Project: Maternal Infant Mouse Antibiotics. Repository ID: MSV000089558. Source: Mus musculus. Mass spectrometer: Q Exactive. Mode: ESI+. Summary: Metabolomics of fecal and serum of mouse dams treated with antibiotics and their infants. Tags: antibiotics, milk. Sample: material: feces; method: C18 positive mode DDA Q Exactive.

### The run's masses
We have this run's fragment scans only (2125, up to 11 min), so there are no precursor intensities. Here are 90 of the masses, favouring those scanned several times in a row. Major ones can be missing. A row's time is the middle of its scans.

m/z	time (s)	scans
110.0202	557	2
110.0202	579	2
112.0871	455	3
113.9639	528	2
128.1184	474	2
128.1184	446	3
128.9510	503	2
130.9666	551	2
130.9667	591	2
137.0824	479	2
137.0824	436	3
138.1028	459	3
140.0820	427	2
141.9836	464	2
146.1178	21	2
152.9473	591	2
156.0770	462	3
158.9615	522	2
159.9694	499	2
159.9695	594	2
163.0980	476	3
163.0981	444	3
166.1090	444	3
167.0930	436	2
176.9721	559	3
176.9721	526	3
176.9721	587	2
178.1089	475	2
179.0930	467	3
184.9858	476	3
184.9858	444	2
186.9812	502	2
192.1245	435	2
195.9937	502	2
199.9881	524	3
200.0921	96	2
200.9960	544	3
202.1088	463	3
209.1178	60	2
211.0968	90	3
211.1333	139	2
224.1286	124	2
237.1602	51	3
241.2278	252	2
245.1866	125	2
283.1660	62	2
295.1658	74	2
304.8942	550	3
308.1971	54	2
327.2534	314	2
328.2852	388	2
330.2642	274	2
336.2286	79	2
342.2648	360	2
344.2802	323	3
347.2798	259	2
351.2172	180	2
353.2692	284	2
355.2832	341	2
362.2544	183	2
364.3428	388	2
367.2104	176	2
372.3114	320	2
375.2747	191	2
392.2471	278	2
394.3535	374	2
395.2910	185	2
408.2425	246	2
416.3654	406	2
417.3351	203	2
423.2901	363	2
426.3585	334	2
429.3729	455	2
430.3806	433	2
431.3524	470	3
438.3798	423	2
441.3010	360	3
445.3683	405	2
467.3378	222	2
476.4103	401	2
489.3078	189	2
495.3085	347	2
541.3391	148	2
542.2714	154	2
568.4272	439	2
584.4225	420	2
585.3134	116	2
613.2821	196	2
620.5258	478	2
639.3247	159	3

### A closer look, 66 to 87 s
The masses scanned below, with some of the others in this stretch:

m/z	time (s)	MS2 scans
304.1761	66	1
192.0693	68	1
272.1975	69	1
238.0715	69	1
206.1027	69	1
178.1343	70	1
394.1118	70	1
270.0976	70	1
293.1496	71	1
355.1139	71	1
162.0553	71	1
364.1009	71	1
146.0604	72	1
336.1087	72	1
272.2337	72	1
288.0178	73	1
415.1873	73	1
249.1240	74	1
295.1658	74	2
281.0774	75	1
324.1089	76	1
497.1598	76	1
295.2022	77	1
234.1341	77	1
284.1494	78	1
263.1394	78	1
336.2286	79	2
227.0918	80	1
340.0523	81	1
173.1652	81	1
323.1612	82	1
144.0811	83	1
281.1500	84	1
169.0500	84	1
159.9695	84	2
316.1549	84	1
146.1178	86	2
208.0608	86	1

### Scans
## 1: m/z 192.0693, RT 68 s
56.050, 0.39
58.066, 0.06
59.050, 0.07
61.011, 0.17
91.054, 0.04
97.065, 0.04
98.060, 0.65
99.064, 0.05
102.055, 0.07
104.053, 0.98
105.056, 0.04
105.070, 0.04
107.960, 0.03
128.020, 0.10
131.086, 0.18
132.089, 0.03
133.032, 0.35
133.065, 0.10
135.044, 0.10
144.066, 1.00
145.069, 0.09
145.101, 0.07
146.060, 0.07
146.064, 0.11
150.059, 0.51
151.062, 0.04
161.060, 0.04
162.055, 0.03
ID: Level 2: N-acetyl-dl-methionine | C7H13NO3S | [M+H]+ | CSCCC(NC(C)=O)C(=O)O Alternative with the same formula: CCCC(=O)NC(CS)C(=O)O.
Peak assignments: m/z 150.059 C5H12NO2S+; m/z 146.064 C6H12NOS+; m/z 144.066 C6H10NO3+; m/z 133.032 C5H9O2S+; m/z 104.053 C4H10NS+; m/z 102.055 C4H8NO2+; m/z 98.060 C5H8NO+; m/z 61.011 C2H5S+; m/z 56.050 C3H6N+

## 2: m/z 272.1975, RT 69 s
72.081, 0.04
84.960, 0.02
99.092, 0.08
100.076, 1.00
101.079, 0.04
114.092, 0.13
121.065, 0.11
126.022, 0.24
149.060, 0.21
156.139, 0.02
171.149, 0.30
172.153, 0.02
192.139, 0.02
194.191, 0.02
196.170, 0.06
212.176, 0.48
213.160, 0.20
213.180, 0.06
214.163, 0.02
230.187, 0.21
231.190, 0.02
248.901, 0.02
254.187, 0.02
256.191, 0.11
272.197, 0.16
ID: Ion formula probably C13H26N3O3+. Confidence 0.70.
Peak assignments: m/z 272.197 C13H26N3O3+ (precursor); m/z 230.187 C11H24N3O2+; m/z 213.160 C11H21N2O2+; m/z 212.176 C11H22N3O+; m/z 196.170 C12H22NO+; m/z 171.149 C9H19N2O+; m/z 149.060 C9H9O2+; m/z 121.065 C8H9O+; m/z 114.092 C6H12NO+; m/z 100.076 C5H10NO+; m/z 99.092 C5H11N2+; m/z 72.081 C4H10N+

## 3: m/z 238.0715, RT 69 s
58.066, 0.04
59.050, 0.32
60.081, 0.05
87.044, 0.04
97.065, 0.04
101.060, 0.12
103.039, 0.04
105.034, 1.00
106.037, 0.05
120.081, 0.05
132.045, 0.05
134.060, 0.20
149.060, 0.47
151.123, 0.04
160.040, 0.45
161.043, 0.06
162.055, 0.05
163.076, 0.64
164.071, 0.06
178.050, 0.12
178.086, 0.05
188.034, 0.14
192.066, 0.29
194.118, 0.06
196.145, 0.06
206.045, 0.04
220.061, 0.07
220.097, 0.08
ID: Ion C11H12NO5+, likely [M+H]+ of C11H11NO5; structure open. Confidence 0.95.
Peak assignments: m/z 220.061 C11H10NO4+; m/z 206.045 C10H8NO4+; m/z 192.066 C10H10NO3+; m/z 188.034 C10H6NO3+; m/z 178.050 C9H8NO3+; m/z 164.071 C9H10NO2+; m/z 163.076 C10H11O2+; m/z 162.055 C9H8NO2+; m/z 160.040 C9H6NO2+; m/z 149.060 C9H9O2+; m/z 134.060 C8H8NO+; m/z 132.045 C8H6NO+; m/z 120.081 C8H10N+; m/z 105.034 C7H5O+; m/z 103.039 C4H7O3+; m/z 101.060 C5H9O2+; m/z 97.065 C6H9O+; m/z 87.044 C4H7O2+; m/z 59.050 C3H7O+; m/z 58.066 C3H8N+

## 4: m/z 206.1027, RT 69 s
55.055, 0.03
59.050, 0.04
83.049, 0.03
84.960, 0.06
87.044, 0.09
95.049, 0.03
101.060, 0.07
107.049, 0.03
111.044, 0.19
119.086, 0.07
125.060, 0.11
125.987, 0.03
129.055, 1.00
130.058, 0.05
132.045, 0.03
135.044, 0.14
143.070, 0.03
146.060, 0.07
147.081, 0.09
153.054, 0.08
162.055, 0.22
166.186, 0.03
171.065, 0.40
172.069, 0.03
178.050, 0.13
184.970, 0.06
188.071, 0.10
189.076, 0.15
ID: Ion C8H16NO5+, likely [M+NH4]+ of C8H12O5; structure open. Confidence 0.94.
Structure candidates for C8H12O5 [M+NH4]+, most likely first: 0.28 2-[(2S,5R)-5-(carboxymethyl)oxolan-2-yl]acetic acid, O=C(O)CC1CCC(CC(=O)O)O1; 0.72 not listed
Peak assignments: m/z 189.076 C8H13O5+; m/z 171.065 C8H11O4+; m/z 153.054 C8H9O3+; m/z 135.044 C8H7O2+; m/z 129.055 C6H9O3+; m/z 125.060 C7H9O2+; m/z 111.044 C6H7O2+; m/z 101.060 C5H9O2+; m/z 87.044 C4H7O2+

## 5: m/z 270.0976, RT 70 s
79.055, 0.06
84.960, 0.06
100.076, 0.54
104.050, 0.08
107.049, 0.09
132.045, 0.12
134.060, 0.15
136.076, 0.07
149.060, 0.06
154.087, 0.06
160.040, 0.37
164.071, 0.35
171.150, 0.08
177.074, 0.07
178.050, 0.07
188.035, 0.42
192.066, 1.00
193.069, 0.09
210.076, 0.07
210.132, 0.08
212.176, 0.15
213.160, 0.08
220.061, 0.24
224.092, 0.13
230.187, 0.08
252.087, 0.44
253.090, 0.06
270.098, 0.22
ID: Ion C12H16NO6+, likely [M+H]+ of C12H15NO6; structure open. Confidence 0.96.
Peak assignments: m/z 270.098 C12H16NO6+ (precursor); m/z 252.087 C12H14NO5+; m/z 224.092 C11H14NO4+; m/z 220.061 C11H10NO4+; m/z 210.076 C10H12NO4+; m/z 192.066 C10H10NO3+; m/z 188.035 C10H6NO3+; m/z 178.050 C9H8NO3+; m/z 164.071 C9H10NO2+; m/z 160.040 C9H6NO2+; m/z 154.087 C8H12NO2+; m/z 149.060 C9H9O2+; m/z 136.076 C8H10NO+; m/z 134.060 C8H8NO+; m/z 132.045 C8H6NO+; m/z 107.049 C7H7O+; m/z 104.050 C7H6N+; m/z 100.076 C5H10NO+; m/z 79.055 C6H7+

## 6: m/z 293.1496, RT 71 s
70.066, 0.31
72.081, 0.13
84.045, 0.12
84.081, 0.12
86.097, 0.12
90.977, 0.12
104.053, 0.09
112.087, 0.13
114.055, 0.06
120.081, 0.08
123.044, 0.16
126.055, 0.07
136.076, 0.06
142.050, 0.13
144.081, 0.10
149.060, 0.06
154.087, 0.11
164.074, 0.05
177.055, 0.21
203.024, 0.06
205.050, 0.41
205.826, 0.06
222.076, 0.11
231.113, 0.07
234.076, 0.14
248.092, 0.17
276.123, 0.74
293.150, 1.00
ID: Ion formula probably C15H21N2O4+. Confidence 0.56.
Peak assignments: m/z 293.150 C15H21N2O4+ (precursor); m/z 276.123 C15H18NO4+; m/z 248.092 C13H14NO4+; m/z 234.076 C12H12NO4+; m/z 231.113 C13H15N2O2+; m/z 222.076 C11H12NO4+; m/z 205.050 C11H9O4+; m/z 177.055 C10H9O3+; m/z 154.087 C8H12NO2+; m/z 149.060 C9H9O2+; m/z 144.081 C10H10N+; m/z 142.050 C6H8NO3+; m/z 136.076 C8H10NO+; m/z 126.055 C6H8NO2+; m/z 123.044 C7H7O2+; m/z 120.081 C8H10N+; m/z 114.055 C5H8NO2+; m/z 86.097 C5H12N+; m/z 84.081 C5H10N+; m/z 84.045 C4H6NO+; m/z 72.081 C4H10N+; m/z 70.066 C4H8N+

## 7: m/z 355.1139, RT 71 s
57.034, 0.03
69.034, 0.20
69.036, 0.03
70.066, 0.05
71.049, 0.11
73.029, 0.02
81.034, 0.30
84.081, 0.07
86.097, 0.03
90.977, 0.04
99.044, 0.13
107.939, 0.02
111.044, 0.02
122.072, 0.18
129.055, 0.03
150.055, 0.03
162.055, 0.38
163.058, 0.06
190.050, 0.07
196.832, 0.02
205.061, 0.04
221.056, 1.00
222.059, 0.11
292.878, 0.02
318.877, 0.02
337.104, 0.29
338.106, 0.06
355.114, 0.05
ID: Formula only (level 4): C15H18N2O8, [M+H]+.
Peak assignments: m/z 355.114 C15H19N2O8+ (precursor); m/z 337.104 C15H17N2O7+; m/z 221.056 C10H9N2O4+; m/z 205.061 C10H9N2O3+; m/z 190.050 C10H8NO3+; m/z 162.055 C9H8NO2+; m/z 99.044 C5H7O2+; m/z 84.081 C5H10N+; m/z 81.034 C5H5O+; m/z 71.049 C4H7O+; m/z 70.066 C4H8N+; m/z 69.034 C4H5O+

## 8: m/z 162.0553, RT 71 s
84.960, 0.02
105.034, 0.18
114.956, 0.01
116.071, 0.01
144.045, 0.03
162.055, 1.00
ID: The ion is C9H8NO2+. Confidence 1.00.
Peak assignments: m/z 162.055 C9H8NO2+ (precursor); m/z 144.045 C9H6NO+; m/z 105.034 C7H5O+

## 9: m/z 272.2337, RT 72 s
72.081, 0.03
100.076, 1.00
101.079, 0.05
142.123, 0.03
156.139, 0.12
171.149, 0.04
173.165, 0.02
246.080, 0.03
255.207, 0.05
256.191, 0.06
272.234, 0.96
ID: Ion C14H30N3O2+, likely [M+H]+ of C14H29N3O2; structure open. Confidence 0.87.
Peak assignments: m/z 272.234 C14H30N3O2+ (precursor); m/z 255.207 C14H27N2O2+; m/z 156.139 C9H18NO+; m/z 100.076 C5H10NO+

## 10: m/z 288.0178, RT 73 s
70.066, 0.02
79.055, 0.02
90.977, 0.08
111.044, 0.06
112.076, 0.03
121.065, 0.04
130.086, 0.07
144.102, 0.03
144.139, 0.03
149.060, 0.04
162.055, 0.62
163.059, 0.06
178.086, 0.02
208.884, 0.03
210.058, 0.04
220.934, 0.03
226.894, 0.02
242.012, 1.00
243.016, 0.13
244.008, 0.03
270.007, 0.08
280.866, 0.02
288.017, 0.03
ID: Ion C10H10NO7S+, likely [M+H]+ of C10H9NO7S; structure open. Confidence 0.95.
Structure candidates for C10H9NO7S [M+H]+, most likely first: 0.11 O=C(O)CC1C(=O)Nc2ccc(OS(=O)(=O)O)cc21 (in silico); 0.89 not listed
Peak assignments: m/z 288.017 C10H10NO7S+ (precursor); m/z 270.007 C10H8NO6S+; m/z 242.012 C9H8NO5S+; m/z 162.055 C9H8NO2+; m/z 149.060 C9H9O2+; m/z 111.044 C6H7O2+

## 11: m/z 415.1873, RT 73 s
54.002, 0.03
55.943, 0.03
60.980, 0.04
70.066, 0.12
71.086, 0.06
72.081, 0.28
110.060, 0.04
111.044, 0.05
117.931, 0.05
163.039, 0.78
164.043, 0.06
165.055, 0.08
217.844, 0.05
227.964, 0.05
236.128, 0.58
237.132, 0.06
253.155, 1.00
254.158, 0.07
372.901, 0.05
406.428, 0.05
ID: Ion C22H27N2O6+, likely [M+H]+ of C22H26N2O6; structure open. Confidence 0.96.
Structure candidates for C22H26N2O6 [M+H]+, most likely first: 0.22 O=C(C=Cc1ccc(O)c(O)c1)NCCCCNC(=O)CCc1ccc(O)c(O)c1 (in silico); 0.78 not listed
Peak assignments: m/z 253.155 C13H21N2O3+; m/z 236.128 C13H18NO3+; m/z 165.055 C9H9O3+; m/z 163.039 C9H7O3+; m/z 111.044 C6H7O2+; m/z 72.081 C4H10N+; m/z 71.086 C5H11+; m/z 70.066 C4H8N+

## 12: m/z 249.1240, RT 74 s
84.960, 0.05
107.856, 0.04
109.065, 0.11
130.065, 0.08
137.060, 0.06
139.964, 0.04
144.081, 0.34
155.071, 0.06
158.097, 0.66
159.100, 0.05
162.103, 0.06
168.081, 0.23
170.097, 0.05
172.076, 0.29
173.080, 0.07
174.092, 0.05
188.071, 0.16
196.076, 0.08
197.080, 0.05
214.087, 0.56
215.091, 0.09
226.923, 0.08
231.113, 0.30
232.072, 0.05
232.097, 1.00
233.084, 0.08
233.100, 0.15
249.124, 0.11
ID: Ion C13H17N2O3+, likely [M+H]+ of C13H16N2O3; structure open. Confidence 0.78.
Structure candidates for C13H16N2O3 [M+H]+, most likely first: 0.19 2-amino-3-[2-(2-hydroxyethyl)-1H-indol-3-yl]propanoic acid, NC(Cc1c(CCO)[nH]c2ccccc12)C(=O)O; 0.03 NC(CC12OCCC1Nc1ccccc12)C(=O)O; 0.03 NC(CC12CCOC1Nc1ccccc12)C(=O)O; 0.75 not listed
Peak assignments: m/z 249.124 C13H17N2O3+ (precursor); m/z 232.097 C13H14NO3+; m/z 231.113 C13H15N2O2+; m/z 214.087 C13H12NO2+; m/z 196.076 C13H10NO+; m/z 188.071 C11H10NO2+; m/z 174.092 C11H12NO+; m/z 172.076 C11H10NO+; m/z 170.097 C12H12N+; m/z 168.081 C12H10N+; m/z 158.097 C11H12N+; m/z 155.071 C8H11O3+; m/z 144.081 C10H10N+; m/z 137.060 C8H9O2+; m/z 130.065 C9H8N+; m/z 109.065 C7H9O+

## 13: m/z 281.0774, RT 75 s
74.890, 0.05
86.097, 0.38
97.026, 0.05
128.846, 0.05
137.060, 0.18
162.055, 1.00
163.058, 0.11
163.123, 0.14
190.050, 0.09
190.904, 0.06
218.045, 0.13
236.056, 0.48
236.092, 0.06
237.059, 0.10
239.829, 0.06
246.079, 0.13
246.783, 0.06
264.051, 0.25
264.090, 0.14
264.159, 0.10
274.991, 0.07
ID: The ion is C12H13N2O6+. Confidence 0.98.
Peak assignments: m/z 264.051 C12H10NO6+; m/z 236.056 C11H10NO5+; m/z 218.045 C11H8NO4+; m/z 190.050 C10H8NO3+; m/z 162.055 C9H8NO2+; m/z 137.060 C8H9O2+

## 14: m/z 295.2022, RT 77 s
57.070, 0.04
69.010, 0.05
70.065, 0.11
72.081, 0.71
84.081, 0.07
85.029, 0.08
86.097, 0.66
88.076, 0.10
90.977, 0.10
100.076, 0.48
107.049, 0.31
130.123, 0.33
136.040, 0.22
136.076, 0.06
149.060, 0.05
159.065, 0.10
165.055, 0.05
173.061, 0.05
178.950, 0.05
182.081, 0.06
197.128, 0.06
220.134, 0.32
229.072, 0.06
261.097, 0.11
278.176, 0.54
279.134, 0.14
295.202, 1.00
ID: The ion is C16H27N2O3+. Confidence 0.99.
Peak assignments: m/z 295.202 C16H27N2O3+ (precursor); m/z 278.176 C16H24NO3+; m/z 220.134 C13H18NO2+; m/z 197.128 C10H17N2O2+; m/z 182.081 C9H12NO3+; m/z 165.055 C9H9O3+; m/z 149.060 C9H9O2+; m/z 136.076 C8H10NO+; m/z 136.040 C7H6NO2+; m/z 130.123 C7H16NO+; m/z 107.049 C7H7O+; m/z 100.076 C5H10NO+; m/z 88.076 C4H10NO+; m/z 86.097 C5H12N+; m/z 85.029 C4H5O2+; m/z 84.081 C5H10N+; m/z 72.081 C4H10N+; m/z 70.065 C4H8N+; m/z 57.070 C4H9+

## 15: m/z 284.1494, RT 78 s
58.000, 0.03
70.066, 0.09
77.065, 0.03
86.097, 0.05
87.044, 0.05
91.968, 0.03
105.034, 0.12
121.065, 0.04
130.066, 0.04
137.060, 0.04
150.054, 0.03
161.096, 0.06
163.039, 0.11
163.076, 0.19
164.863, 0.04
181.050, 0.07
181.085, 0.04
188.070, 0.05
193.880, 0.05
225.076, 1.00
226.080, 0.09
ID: Ion C14H22NO5+, likely [M]+ of C14H22NO5; structure open. Confidence 0.91.
Structure candidates for C14H22NO5 [M]+, most likely first: 0.21 COc1cc(C(=O)OCC[N+](C)(C)C)cc(OC)c1O (in silico); 0.79 not listed
Peak assignments: m/z 225.076 C11H13O5+; m/z 188.070 C11H10NO2+; m/z 181.050 C9H9O4+; m/z 163.076 C10H11O2+; m/z 161.096 C11H13O+; m/z 121.065 C8H9O+; m/z 105.034 C7H5O+; m/z 87.044 C4H7O2+; m/z 86.097 C5H12N+; m/z 70.066 C4H8N+

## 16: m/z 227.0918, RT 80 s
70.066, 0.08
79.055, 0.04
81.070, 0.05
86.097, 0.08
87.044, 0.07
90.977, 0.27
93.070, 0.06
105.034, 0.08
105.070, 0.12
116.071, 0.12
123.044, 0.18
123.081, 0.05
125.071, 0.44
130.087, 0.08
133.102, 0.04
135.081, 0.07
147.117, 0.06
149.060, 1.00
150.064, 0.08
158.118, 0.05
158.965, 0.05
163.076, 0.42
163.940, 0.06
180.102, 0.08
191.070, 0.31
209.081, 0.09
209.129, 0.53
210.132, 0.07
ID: Ion C11H15O5+, likely [M+H]+ of C11H14O5; structure open. Confidence 0.94.
Peak assignments: m/z 209.081 C11H13O4+; m/z 191.070 C11H11O3+; m/z 163.076 C10H11O2+; m/z 149.060 C9H9O2+; m/z 135.081 C9H11O+; m/z 123.081 C8H11O+; m/z 123.044 C7H7O2+; m/z 105.070 C8H9+; m/z 105.034 C7H5O+; m/z 93.070 C7H9+; m/z 87.044 C4H7O2+; m/z 81.070 C6H9+; m/z 79.055 C6H7+

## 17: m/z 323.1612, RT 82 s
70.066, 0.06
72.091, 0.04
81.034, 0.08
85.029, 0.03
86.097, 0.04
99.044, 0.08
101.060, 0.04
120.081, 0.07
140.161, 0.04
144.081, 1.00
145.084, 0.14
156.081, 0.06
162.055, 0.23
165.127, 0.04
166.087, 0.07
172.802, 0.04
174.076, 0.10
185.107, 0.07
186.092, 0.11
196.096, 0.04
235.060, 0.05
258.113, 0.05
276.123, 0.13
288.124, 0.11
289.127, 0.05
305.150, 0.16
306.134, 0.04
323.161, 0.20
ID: Ion C16H23N2O5+, likely [M+H]+ of C16H22N2O5; structure open. Confidence 0.96.
Peak assignments: m/z 323.161 C16H23N2O5+ (precursor); m/z 306.134 C16H20NO5+; m/z 305.150 C16H21N2O4+; m/z 288.124 C16H18NO4+; m/z 276.123 C15H18NO4+; m/z 258.113 C15H16NO3+; m/z 235.060 C12H11O5+; m/z 186.092 C12H12NO+; m/z 185.107 C12H13N2+; m/z 174.076 C7H12NO4+; m/z 166.087 C9H12NO2+; m/z 162.055 C9H8NO2+; m/z 156.081 C11H10N+; m/z 144.081 C10H10N+; m/z 120.081 C8H10N+; m/z 99.044 C5H7O2+; m/z 81.034 C5H5O+; m/z 70.066 C4H8N+

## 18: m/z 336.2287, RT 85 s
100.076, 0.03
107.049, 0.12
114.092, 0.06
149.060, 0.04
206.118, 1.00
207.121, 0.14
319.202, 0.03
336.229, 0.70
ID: Ion C18H30N3O3+, likely [M+H]+ of C18H29N3O3; structure open. Confidence 0.99.
Structure candidates for C18H29N3O3 [M+H]+, most likely first: 0.22 CC(=O)NCCCCNCCCNC(=O)CCc1ccc(O)cc1 (in silico); 0.78 not listed
Peak assignments: m/z 336.229 C18H30N3O3+ (precursor); m/z 206.118 C12H16NO2+; m/z 149.060 C9H9O2+; m/z 114.092 C6H12NO+; m/z 107.049 C7H7O+

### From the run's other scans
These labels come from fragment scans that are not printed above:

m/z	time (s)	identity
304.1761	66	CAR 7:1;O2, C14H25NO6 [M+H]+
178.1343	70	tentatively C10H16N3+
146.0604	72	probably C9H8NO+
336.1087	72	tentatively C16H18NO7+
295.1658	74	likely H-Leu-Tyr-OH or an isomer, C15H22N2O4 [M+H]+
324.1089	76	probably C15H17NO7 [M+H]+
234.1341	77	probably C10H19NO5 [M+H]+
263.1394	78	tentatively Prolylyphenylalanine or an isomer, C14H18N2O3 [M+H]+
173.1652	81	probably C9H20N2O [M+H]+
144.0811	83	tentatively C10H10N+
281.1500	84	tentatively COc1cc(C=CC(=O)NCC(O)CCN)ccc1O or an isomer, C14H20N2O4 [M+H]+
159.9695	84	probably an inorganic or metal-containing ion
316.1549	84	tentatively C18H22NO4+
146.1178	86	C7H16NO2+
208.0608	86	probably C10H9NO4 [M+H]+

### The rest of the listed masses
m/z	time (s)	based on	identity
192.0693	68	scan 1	putatively N-acetyl-dl-methionine or an isomer, C7H13NO3S [M+H]+
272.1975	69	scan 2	tentatively C13H26N3O3+
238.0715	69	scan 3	probably C11H11NO5 [M+H]+
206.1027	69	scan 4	probably C8H12O5 [M+NH4]+
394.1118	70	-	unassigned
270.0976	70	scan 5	probably C12H15NO6 [M+H]+
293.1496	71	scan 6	tentatively C15H21N2O4+
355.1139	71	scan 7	probably C15H18N2O8 [M+H]+
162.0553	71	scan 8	C9H8NO2+
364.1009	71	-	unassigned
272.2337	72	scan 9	probably C14H29N3O2 [M+H]+
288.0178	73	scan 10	probably C10H9NO7S [M+H]+
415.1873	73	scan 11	probably C22H26N2O6 [M+H]+
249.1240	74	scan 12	probably C13H16N2O3 [M+H]+
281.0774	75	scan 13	C12H13N2O6+
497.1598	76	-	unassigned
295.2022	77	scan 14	C16H27N2O3+
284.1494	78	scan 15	probably C14H22NO5 [M]+
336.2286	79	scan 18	probably C18H29N3O3 [M+H]+
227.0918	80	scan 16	probably C11H14O5 [M+H]+
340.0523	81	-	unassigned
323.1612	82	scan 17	probably C16H22N2O5 [M+H]+
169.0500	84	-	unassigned